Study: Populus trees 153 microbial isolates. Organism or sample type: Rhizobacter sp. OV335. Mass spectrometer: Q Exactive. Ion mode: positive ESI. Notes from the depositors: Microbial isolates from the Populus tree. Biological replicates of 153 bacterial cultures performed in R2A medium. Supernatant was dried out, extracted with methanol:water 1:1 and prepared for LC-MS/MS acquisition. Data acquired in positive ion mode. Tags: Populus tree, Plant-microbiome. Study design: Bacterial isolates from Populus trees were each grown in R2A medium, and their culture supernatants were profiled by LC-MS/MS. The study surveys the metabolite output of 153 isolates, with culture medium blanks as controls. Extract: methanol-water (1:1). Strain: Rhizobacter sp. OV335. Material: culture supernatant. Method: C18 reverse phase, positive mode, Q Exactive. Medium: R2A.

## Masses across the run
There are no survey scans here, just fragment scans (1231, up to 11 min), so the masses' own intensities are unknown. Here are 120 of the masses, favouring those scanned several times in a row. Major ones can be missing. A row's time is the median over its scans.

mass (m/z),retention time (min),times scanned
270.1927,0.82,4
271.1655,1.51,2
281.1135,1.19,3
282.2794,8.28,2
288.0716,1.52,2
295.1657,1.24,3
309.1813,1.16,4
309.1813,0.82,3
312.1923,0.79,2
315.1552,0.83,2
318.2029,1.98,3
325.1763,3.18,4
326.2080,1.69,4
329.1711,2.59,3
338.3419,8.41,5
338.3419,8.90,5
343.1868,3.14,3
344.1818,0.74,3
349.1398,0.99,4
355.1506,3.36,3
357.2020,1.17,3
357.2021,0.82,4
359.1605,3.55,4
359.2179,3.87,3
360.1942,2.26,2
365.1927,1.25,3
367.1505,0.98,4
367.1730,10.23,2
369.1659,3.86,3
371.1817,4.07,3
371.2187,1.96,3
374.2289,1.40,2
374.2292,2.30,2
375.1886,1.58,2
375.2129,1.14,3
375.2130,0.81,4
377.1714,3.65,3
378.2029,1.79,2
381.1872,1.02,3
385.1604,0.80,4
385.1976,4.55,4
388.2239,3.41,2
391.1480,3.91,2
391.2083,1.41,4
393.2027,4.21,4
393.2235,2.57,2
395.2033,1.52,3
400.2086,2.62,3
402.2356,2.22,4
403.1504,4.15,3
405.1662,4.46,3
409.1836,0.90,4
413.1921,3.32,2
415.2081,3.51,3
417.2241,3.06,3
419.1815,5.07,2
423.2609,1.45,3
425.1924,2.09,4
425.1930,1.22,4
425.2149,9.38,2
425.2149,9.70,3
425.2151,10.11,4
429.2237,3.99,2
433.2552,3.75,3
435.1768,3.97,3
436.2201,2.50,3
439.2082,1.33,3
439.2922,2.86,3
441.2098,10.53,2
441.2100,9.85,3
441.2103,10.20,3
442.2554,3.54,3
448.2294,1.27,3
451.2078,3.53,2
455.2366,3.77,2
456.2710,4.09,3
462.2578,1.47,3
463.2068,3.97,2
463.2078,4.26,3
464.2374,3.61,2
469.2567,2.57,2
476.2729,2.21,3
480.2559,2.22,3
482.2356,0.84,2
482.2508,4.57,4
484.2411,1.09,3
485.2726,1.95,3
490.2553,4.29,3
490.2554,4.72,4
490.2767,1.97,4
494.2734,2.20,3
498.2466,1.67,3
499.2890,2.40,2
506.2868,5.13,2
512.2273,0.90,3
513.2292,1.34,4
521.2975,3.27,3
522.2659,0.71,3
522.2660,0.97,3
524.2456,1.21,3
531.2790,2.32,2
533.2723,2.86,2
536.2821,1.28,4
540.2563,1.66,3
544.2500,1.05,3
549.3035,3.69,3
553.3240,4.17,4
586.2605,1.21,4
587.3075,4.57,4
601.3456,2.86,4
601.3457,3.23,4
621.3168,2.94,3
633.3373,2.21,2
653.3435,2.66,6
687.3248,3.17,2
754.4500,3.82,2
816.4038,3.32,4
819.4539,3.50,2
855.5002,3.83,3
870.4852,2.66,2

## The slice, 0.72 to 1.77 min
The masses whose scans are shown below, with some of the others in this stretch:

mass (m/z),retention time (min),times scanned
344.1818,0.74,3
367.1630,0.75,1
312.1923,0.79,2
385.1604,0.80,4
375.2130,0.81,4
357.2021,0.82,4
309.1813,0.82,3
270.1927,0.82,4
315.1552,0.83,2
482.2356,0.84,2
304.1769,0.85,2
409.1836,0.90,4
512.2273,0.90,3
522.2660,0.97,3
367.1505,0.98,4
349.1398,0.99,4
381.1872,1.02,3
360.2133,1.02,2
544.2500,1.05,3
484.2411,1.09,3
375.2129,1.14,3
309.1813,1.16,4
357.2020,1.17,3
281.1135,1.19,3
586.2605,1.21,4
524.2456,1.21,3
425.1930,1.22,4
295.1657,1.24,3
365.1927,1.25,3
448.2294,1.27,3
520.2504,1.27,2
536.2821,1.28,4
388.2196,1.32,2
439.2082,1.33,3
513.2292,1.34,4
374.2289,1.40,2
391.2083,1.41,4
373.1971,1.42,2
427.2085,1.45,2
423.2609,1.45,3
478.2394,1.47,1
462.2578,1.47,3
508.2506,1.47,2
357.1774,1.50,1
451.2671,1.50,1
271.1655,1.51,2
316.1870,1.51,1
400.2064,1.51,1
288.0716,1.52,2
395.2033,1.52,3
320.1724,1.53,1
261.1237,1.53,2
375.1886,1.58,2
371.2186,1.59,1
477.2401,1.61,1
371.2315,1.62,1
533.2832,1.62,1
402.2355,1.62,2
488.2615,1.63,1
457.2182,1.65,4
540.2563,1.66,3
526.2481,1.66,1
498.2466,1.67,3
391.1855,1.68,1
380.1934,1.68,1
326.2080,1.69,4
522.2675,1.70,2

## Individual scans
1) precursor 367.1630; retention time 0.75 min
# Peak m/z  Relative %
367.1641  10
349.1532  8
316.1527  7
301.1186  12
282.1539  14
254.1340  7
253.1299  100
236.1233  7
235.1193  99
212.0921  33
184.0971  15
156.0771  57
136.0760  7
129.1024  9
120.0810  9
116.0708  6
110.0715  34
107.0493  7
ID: Ion C16H23N4O6+, likely [M+H]+ of C16H22N4O6; structure open. Estimated probability 0.87.
Peak formulas, by exact mass:
107.0493 = C7H7O+
110.0715 = C5H8N3+
116.0708 = C5H10NO2+
156.0771 = C6H10N3O2+
184.0971 = C9H14NO3+
212.0921 = C10H14NO4+
235.1193 = C11H15N4O2+
253.1299 = C11H17N4O3+
367.1641 = C16H23N4O6+ (precursor)

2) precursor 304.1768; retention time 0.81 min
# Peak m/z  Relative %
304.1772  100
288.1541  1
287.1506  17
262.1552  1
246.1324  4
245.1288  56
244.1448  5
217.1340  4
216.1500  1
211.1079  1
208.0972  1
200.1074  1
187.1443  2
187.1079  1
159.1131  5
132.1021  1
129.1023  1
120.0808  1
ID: Ion C15H22N5O2+, likely [M+H]+ of C15H21N5O2; structure open. Estimated probability 0.97. Likely class: Carboxylic acids and derivatives.
Peak formulas, by exact mass:
159.1131 = C7H15N2O2+
217.1340 = C13H17N2O+ (loss of C2H5N3O)
244.1448 = C14H18N3O+ (loss of CH4N2O)
245.1288 = C14H17N2O2+ (loss of CH5N3)
287.1506 = C15H19N4O2+ (loss of NH3)
304.1772 = C15H22N5O2+ (precursor)
Candidates for C15H21N5O2 [M+H]+, with the chance of each:
N=C(N)NCCCC1NC(=O)C(Cc2ccccc2)NC1=O 38%
other 62%

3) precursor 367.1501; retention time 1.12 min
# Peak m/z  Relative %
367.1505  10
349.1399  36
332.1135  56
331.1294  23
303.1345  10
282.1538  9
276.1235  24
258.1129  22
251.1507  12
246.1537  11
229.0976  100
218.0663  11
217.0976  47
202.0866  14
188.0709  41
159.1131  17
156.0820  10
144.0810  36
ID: Ion C17H23N2O7+, likely [M+H]+ of C17H22N2O7; structure open. Estimated probability 1.00.
Peak formulas, by exact mass:
144.0810 = C10H10N+
159.1131 = C7H15N2O2+
188.0709 = C11H10NO2+
202.0866 = C12H12NO2+
217.0976 = C12H13N2O2+
218.0663 = C8H12NO6+
229.0976 = C13H13N2O2+
258.1129 = C15H16NO3+
276.1235 = C15H18NO4+ (loss of C2H5NO3)
303.1345 = C16H19N2O4+ (loss of CH2O2 + H2O)
331.1294 = C17H19N2O5+ (loss of 2 H2O)
332.1135 = C17H18NO6+ (loss of H2O + NH3)
349.1399 = C17H21N2O6+ (loss of H2O)
367.1505 = C17H23N2O7+ (precursor)

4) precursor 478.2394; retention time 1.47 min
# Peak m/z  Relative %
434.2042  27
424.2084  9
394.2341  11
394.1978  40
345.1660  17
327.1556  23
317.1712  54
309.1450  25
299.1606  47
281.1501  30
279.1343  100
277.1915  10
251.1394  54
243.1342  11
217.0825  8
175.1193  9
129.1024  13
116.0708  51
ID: Low-mass fragments fit 116.0708 C5H10NO2+.

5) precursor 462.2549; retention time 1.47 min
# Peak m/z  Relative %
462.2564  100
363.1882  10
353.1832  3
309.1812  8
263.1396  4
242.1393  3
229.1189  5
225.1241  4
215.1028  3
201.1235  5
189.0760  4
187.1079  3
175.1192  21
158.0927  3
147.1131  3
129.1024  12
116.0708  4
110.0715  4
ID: Low-mass fragments fit 158.0927 C6H12N3O2+, 147.1131 C6H15N2O2+, 116.0708 C5H10NO2+, 110.0715 C5H8N3+.

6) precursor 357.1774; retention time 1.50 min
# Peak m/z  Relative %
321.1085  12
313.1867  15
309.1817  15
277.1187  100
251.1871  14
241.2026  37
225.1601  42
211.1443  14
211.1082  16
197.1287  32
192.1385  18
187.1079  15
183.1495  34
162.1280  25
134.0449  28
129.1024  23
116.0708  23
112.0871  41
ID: Mass differences fit CO2 to 313.1867. Low-mass fragments fit 162.1280 C11H16N+, 116.0708 C5H10NO2+, 112.0871 C5H10N3+. Candidate ion formulas, none certain: C15H25N4O6+, score 0.31.

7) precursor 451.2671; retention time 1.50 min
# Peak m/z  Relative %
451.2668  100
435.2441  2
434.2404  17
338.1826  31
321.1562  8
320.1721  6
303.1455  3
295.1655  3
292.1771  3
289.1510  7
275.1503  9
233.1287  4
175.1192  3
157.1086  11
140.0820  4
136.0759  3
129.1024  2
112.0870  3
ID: [M+H]+ of C21H34N6O5; a weak lead is Arg-Tyr-Ile, CCC(C)C(NC(=O)C(Cc1ccc(O)cc1)NC(=O)C(N)CCCN=C(N)N)C(=O)O or something close to it. Estimated probability 0.52. Likely class: Polypeptides.
Peak formulas, by exact mass:
112.0870 = C5H10N3+
140.0820 = C6H10N3O+
157.1086 = C6H13N4O+
175.1192 = C6H15N4O2+
233.1287 = C13H17N2O2+
275.1503 = C14H19N4O2+
289.1510 = C11H21N4O5+
292.1771 = C14H22N5O2+
295.1655 = C15H23N2O4+
303.1455 = C15H19N4O3+
320.1721 = C15H22N5O3+
321.1562 = C15H21N4O4+
338.1826 = C15H24N5O4+
434.2404 = C21H32N5O5+ (loss of NH3)
451.2668 = C21H35N6O5+ (precursor)
Candidates for C21H34N6O5 [M+H]+, with the chance of each:
Arg-Tyr-Ile, CCC(C)C(NC(=O)C(Cc1ccc(O)cc1)NC(=O)C(N)CCCN=C(N)N)C(=O)O 5%
Arg-Tyr-Leu, CC(C)CC(NC(=O)C(Cc1ccc(O)cc1)NC(=O)C(N)CCCN=C(N)N)C(=O)O 5%
other 90%

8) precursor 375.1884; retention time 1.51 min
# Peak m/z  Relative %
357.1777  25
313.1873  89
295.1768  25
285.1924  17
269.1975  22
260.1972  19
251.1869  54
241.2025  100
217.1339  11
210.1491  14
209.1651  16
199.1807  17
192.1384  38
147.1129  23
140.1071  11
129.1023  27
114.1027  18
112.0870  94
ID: Ion C15H27N4O7+, likely [M+H]+ of C15H26N4O7; structure open. A better scan would help confirm this. Estimated probability 0.79.
Peak formulas, by exact mass:
112.0870 = C5H10N3+
114.1027 = C5H12N3+
140.1071 = C8H14NO+
147.1129 = C6H15N2O2+
192.1384 = C12H18NO+
199.1807 = C11H23N2O+
209.1651 = C12H21N2O+
210.1491 = C12H20NO2+
217.1339 = C13H17N2O+
241.2025 = C12H25N4O+
251.1869 = C13H23N4O+
260.1972 = C12H26N3O3+
269.1975 = C13H25N4O2+
285.1924 = C13H25N4O3+ (loss of C2H2O4)
295.1768 = C14H23N4O3+ (loss of CH4O4)
313.1873 = C14H25N4O4+ (loss of CH2O3)
357.1777 = C15H25N4O6+ (loss of H2O)

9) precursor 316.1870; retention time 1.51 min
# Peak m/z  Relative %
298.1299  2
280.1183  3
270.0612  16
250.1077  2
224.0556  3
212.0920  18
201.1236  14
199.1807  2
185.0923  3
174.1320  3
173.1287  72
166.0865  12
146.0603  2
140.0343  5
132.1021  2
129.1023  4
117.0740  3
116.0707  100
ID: [M+H]+ of C14H25N3O5; a weak lead is Leu-Ser-Pro, CC(C)CC(N)C(=O)NC(CO)C(=O)N1CCCC1C(=O)O or something close to it. Estimated probability 0.51. Likely class: Carboxylic acids and derivatives.
Peak formulas, by exact mass:
116.0707 = C5H10NO2+
140.0343 = C6H6NO3+
166.0865 = C9H12NO2+
173.1287 = C8H17N2O2+
201.1236 = C9H17N2O3+
212.0920 = C10H14NO4+

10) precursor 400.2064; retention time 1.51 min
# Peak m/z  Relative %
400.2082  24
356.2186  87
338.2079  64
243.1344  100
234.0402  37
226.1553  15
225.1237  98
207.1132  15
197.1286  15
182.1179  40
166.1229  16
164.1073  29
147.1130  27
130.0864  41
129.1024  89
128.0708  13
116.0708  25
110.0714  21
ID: Low-mass fragments fit 166.1229 C10H16NO+, 164.1073 C10H14NO+, 147.1130 C6H15N2O2+, 130.0864 C6H12NO2+, 128.0708 C6H10NO2+, 116.0708 C5H10NO2+, 110.0714 C5H8N3+.

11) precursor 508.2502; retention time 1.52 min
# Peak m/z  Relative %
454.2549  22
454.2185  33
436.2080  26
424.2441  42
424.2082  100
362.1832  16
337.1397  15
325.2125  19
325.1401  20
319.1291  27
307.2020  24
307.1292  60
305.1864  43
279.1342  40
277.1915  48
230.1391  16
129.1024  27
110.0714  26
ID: Mass differences fit 3 H2O to 454.2185. Low-mass fragments fit 110.0714 C5H8N3+.

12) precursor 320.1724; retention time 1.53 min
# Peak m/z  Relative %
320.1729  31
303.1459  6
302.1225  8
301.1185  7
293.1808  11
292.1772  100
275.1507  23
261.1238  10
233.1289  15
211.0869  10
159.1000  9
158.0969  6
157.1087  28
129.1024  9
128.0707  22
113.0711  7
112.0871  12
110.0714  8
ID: Mass differences fit CO to 292.1772, CH3NO to 275.1507. Candidate ion formulas, none certain: C15H22N5O3+, score 0.67. If right, neutral C15H21N5O3, [M+H]+. Under C15H22N5O3+: assigned ions: 303.1459 C15H19N4O3+, 292.1772 C14H22N5O2+, 275.1507 C14H19N4O2+, 261.1238 C14H17N2O3+, 233.1289 C13H17N2O2+, 211.0869 C13H11N2O+, 158.0969 C11H12N+, 157.1087 C6H13N4O+, 128.0707 C6H10NO2+, 113.0711 C5H9N2O+, 112.0871 C5H10N3+, 110.0714 C5H8N3+.

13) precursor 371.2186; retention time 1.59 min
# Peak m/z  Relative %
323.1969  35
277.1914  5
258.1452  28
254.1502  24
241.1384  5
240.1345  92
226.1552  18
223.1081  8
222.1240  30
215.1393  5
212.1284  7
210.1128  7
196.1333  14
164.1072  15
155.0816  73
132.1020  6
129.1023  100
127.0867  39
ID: Low-mass fragments fit 164.1072 C10H14NO+, 155.0816 C7H11N2O2+, 132.1020 C6H14NO2+, 127.0867 C6H11N2O+.

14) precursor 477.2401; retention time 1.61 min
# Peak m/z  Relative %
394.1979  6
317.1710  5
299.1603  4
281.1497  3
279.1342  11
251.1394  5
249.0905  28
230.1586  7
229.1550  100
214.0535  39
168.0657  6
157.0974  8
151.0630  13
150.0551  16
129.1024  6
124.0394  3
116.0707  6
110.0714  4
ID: Ion C20H37N4O7S+, likely [M+H]+ of C20H36N4O7S; structure open. Estimated probability 0.90. Likely class: Polypeptides.
Peak formulas, by exact mass:
110.0714 = C5H8N3+
116.0707 = C5H10NO2+
150.0551 = C8H8NO2+
151.0630 = C8H9NO2+•
157.0974 = C7H13N2O2+
168.0657 = C8H10NO3+
214.0535 = C9H12NO3S+
229.1550 = C11H21N2O3+
251.1394 = C13H19N2O3+
279.1342 = C14H19N2O4+
299.1603 = C14H23N2O5+
317.1710 = C14H25N2O6+
394.1979 = C19H28N3O6+
Candidates for C20H36N4O7S [M+H]+, with the chance of each:
CCC(C)C(NC(=O)C1CCCN1C(=O)C(CCS(C)=O)NC(=O)C(N)C(C)O)C(=O)O (in silico) 8%
CC(C)CC(NC(=O)C1CCCN1C(=O)C(CCS(C)=O)NC(=O)C(N)C(C)O)C(=O)O (in silico) 3%
other 89%

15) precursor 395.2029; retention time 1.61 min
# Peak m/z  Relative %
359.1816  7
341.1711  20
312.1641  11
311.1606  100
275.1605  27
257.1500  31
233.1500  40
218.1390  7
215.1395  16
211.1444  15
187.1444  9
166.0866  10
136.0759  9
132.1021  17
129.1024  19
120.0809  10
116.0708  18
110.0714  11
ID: Tentative composition C16H31N2O9+. Estimated probability 0.53.
Peak formulas, by exact mass:
116.0708 = C5H10NO2+
132.1021 = C6H14NO2+
166.0866 = C9H12NO2+
187.1444 = C9H19N2O2+
211.1444 = C11H19N2O2+
215.1395 = C10H19N2O3+
218.1390 = C10H20NO4+
233.1500 = C10H21N2O4+
257.1500 = C12H21N2O4+
275.1605 = C12H23N2O5+
311.1606 = C15H23N2O5+
341.1711 = C16H25N2O6+ (loss of 3 H2O)
359.1816 = C16H27N2O7+ (loss of 2 H2O)

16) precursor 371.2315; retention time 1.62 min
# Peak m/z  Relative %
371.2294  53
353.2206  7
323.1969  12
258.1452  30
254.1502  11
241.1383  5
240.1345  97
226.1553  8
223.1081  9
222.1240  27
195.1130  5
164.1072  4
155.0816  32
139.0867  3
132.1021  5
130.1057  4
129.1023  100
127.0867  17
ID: Ion C17H31N4O5+, likely [M+H]+ of C17H30N4O5; structure open. Estimated probability 0.71.
Peak formulas, by exact mass:
127.0867 = C6H11N2O+
132.1021 = C6H14NO2+
155.0816 = C7H11N2O2+
164.1072 = C10H14NO+
195.1130 = C10H15N2O2+
222.1240 = C11H16N3O2+
223.1081 = C11H15N2O3+
226.1553 = C11H20N3O2+
240.1345 = C11H18N3O3+
254.1502 = C12H20N3O3+
258.1452 = C11H20N3O4+
371.2294 = C17H31N4O5+ (precursor)

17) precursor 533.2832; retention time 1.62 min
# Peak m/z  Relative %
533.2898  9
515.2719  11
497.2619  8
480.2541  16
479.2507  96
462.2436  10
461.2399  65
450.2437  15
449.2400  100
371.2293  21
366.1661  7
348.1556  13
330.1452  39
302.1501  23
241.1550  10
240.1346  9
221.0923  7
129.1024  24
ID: Mass differences fit H2O to 515.2719, 3 H2O to 479.2507, C6H10O5 to 371.2293.

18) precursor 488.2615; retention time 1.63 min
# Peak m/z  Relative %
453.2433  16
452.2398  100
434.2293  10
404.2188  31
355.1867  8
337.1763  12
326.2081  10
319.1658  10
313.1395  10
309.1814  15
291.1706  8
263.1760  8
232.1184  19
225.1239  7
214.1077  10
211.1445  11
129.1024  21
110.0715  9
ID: Tentative composition C22H38N3O9+. Estimated probability 0.53.
Peak formulas, by exact mass:
110.0715 = C5H8N3+
211.1445 = C11H19N2O2+
214.1077 = C10H16NO4+
225.1239 = C11H17N2O3+
232.1184 = C10H18NO5+
263.1760 = C15H23N2O2+
291.1706 = C16H23N2O3+
309.1814 = C16H25N2O4+
313.1395 = C14H21N2O6+
326.2081 = C16H28N3O4+
337.1763 = C17H25N2O5+
355.1867 = C17H27N2O6+
404.2188 = C21H30N3O5+
434.2293 = C22H32N3O6+ (loss of 3 H2O)
452.2398 = C22H34N3O7+ (loss of 2 H2O)

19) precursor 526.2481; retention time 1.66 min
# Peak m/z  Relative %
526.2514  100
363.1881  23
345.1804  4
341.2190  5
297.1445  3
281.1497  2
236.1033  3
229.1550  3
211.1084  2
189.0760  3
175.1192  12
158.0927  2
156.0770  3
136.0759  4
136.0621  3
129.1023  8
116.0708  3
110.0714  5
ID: Tentative composition C21H37N5NaO9+. Another ion of the same compound would help confirm this. Estimated probability 0.78.
Peak formulas, by exact mass:
110.0714 = C5H8N3+
116.0708 = C5H10NO2+
136.0621 = C5H6N5+
156.0770 = C6H10N3O2+
158.0927 = C6H12N3O2+
175.1192 = C6H15N4O2+
189.0760 = C8H13O5+
211.1084 = C10H15N2O3+
229.1550 = C11H21N2O3+
236.1033 = C11H14N3O3+
281.1497 = C14H21N2O4+
297.1445 = C14H21N2O5+
345.1804 = C19H25N2O4+
526.2514 = C21H37N5NaO9+ (precursor)

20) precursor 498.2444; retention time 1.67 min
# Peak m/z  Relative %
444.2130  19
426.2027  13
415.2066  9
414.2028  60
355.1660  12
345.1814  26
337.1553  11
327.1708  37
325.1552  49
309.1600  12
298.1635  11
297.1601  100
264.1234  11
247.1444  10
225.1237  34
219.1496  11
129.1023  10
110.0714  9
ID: Mass differences fit 3 H2O to 444.2130. Low-mass fragments fit 110.0714 C5H8N3+.

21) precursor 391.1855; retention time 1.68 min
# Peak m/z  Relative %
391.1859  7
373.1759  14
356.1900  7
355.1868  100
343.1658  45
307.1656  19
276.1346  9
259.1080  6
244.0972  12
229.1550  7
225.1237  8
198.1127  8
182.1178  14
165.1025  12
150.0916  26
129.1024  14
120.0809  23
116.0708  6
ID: Tentative composition C20H27N2O6+. Estimated probability 0.67.
Peak formulas, by exact mass:
116.0708 = C5H10NO2+
150.0916 = C9H12NO+
165.1025 = C9H13N2O+
182.1178 = C10H16NO2+
198.1127 = C10H16NO3+
225.1237 = C11H17N2O3+
229.1550 = C11H21N2O3+
244.0972 = C14H14NO3+
259.1080 = C14H15N2O3+
307.1656 = C16H23N2O4+ (loss of C4H4O2)
343.1658 = C19H23N2O4+ (loss of CH4O2)
373.1759 = C20H25N2O5+ (loss of H2O)
391.1859 = C20H27N2O6+ (precursor)

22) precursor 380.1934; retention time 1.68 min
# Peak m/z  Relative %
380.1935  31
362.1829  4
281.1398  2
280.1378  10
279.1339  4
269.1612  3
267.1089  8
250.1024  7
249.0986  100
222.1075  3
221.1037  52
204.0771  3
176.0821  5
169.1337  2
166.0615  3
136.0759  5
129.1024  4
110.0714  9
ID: Tentative composition C17H26N5O5+. Estimated probability 0.80.
Peak formulas, by exact mass:
110.0714 = C5H8N3+
176.0821 = C9H10N3O+
221.1037 = C10H13N4O2+
249.0986 = C11H13N4O3+
267.1089 = C11H15N4O4+
380.1935 = C17H26N5O5+ (precursor)

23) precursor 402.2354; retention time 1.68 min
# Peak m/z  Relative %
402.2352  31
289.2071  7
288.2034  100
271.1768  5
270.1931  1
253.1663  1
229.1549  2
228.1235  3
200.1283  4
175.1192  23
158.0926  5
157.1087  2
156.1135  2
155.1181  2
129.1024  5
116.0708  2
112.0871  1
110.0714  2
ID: Ion C17H32N5O6+, likely [M+H]+ of C17H31N5O6; structure open. A better scan would help confirm this. Estimated probability 0.78.
Peak formulas, by exact mass:
158.0926 = C6H12N3O2+
175.1192 = C6H15N4O2+
271.1768 = C12H23N4O3+
288.2034 = C12H26N5O3+
402.2352 = C17H32N5O6+ (precursor)

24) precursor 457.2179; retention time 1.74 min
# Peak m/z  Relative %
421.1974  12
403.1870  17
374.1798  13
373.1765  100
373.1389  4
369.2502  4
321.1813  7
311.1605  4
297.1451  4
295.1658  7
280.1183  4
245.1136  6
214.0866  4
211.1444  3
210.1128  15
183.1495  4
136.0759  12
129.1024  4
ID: Tentative composition C21H33N2O9+. A better scan would help confirm this. Estimated probability 0.70.
Peak formulas, by exact mass:
210.1128 = C11H16NO3+
245.1136 = C10H17N2O5+
295.1658 = C15H23N2O4+
311.1605 = C15H23N2O5+
321.1813 = C17H25N2O4+
373.1765 = C20H25N2O5+
403.1870 = C21H27N2O6+ (loss of 3 H2O)
421.1974 = C21H29N2O7+ (loss of 2 H2O)

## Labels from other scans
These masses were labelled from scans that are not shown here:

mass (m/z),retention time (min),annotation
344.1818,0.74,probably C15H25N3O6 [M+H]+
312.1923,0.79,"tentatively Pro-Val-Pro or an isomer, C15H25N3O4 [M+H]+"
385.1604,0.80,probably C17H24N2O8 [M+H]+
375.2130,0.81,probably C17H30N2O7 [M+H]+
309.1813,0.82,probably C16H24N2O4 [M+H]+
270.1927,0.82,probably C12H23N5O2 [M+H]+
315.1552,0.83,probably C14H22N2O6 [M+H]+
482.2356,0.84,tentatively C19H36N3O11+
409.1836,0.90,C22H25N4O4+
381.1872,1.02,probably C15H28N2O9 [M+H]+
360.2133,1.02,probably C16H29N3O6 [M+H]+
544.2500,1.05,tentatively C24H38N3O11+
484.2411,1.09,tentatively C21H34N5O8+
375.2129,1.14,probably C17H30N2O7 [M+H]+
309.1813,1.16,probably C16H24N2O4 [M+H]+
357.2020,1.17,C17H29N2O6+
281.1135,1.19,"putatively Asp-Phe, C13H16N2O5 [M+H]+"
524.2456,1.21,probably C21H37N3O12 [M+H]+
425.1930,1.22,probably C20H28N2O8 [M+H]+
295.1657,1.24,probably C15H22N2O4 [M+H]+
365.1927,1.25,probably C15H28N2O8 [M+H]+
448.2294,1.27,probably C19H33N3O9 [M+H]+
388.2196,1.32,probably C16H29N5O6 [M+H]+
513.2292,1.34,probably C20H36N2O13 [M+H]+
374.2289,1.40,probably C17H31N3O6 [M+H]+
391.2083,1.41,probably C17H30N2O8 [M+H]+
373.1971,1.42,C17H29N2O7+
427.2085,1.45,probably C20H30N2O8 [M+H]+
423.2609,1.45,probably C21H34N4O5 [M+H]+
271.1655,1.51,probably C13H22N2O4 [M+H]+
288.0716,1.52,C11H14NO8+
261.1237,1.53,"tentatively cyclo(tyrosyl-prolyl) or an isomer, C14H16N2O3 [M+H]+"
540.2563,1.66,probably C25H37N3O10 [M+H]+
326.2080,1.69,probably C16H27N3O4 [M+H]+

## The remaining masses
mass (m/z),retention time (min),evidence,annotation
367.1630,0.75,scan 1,probably C16H22N4O6 [M+H]+
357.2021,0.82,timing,probably [M+H-H2O]+ of the molecule that gives 375.2130 (C17H30N2O7)
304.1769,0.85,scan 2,probably C15H21N5O2 [M+H]+
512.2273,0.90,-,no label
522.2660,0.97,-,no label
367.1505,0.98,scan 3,probably C17H22N2O7 [M+H]+
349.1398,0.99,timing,probably [M+H-H2O]+ of the molecule that gives 367.1505 (C17H22N2O7)
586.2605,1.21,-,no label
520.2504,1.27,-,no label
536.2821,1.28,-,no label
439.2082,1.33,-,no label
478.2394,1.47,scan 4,no label
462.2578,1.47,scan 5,no label
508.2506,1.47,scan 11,no label
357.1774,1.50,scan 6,no label
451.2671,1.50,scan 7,"tentatively Arg-Tyr-Ile or an isomer, C21H34N6O5 [M+H]+"
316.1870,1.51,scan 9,"tentatively Leu-Ser-Pro or an isomer, C14H25N3O5 [M+H]+"
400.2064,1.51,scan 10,no label
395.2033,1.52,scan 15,tentatively C16H31N2O9+
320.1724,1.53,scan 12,no label
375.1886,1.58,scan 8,probably C15H26N4O7 [M+H]+
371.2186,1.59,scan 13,no label
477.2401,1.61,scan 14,probably C20H36N4O7S [M+H]+
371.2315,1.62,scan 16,probably C17H30N4O5 [M+H]+
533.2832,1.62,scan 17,no label
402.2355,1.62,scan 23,probably C17H31N5O6 [M+H]+
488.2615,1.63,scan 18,tentatively C22H38N3O9+
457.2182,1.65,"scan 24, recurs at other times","tentatively C21H33N2O9+ (perhaps background, or a peak's tail)"
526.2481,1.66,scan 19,tentatively C21H37N5NaO9+
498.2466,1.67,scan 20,no label
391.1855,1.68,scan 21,tentatively C20H27N2O6+
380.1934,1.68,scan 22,tentatively C17H26N5O5+
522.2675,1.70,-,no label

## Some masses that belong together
- At 0.81 min, 2 masses probably come from one molecule, C17H30N2O7: 375.2130 [M+H]+ and 357.2021 [M+H-H2O]+.
- At 0.98 min, 2 masses probably come from one molecule, C17H22N2O7: 367.1505 [M+H]+ and 349.1398 [M+H-H2O]+.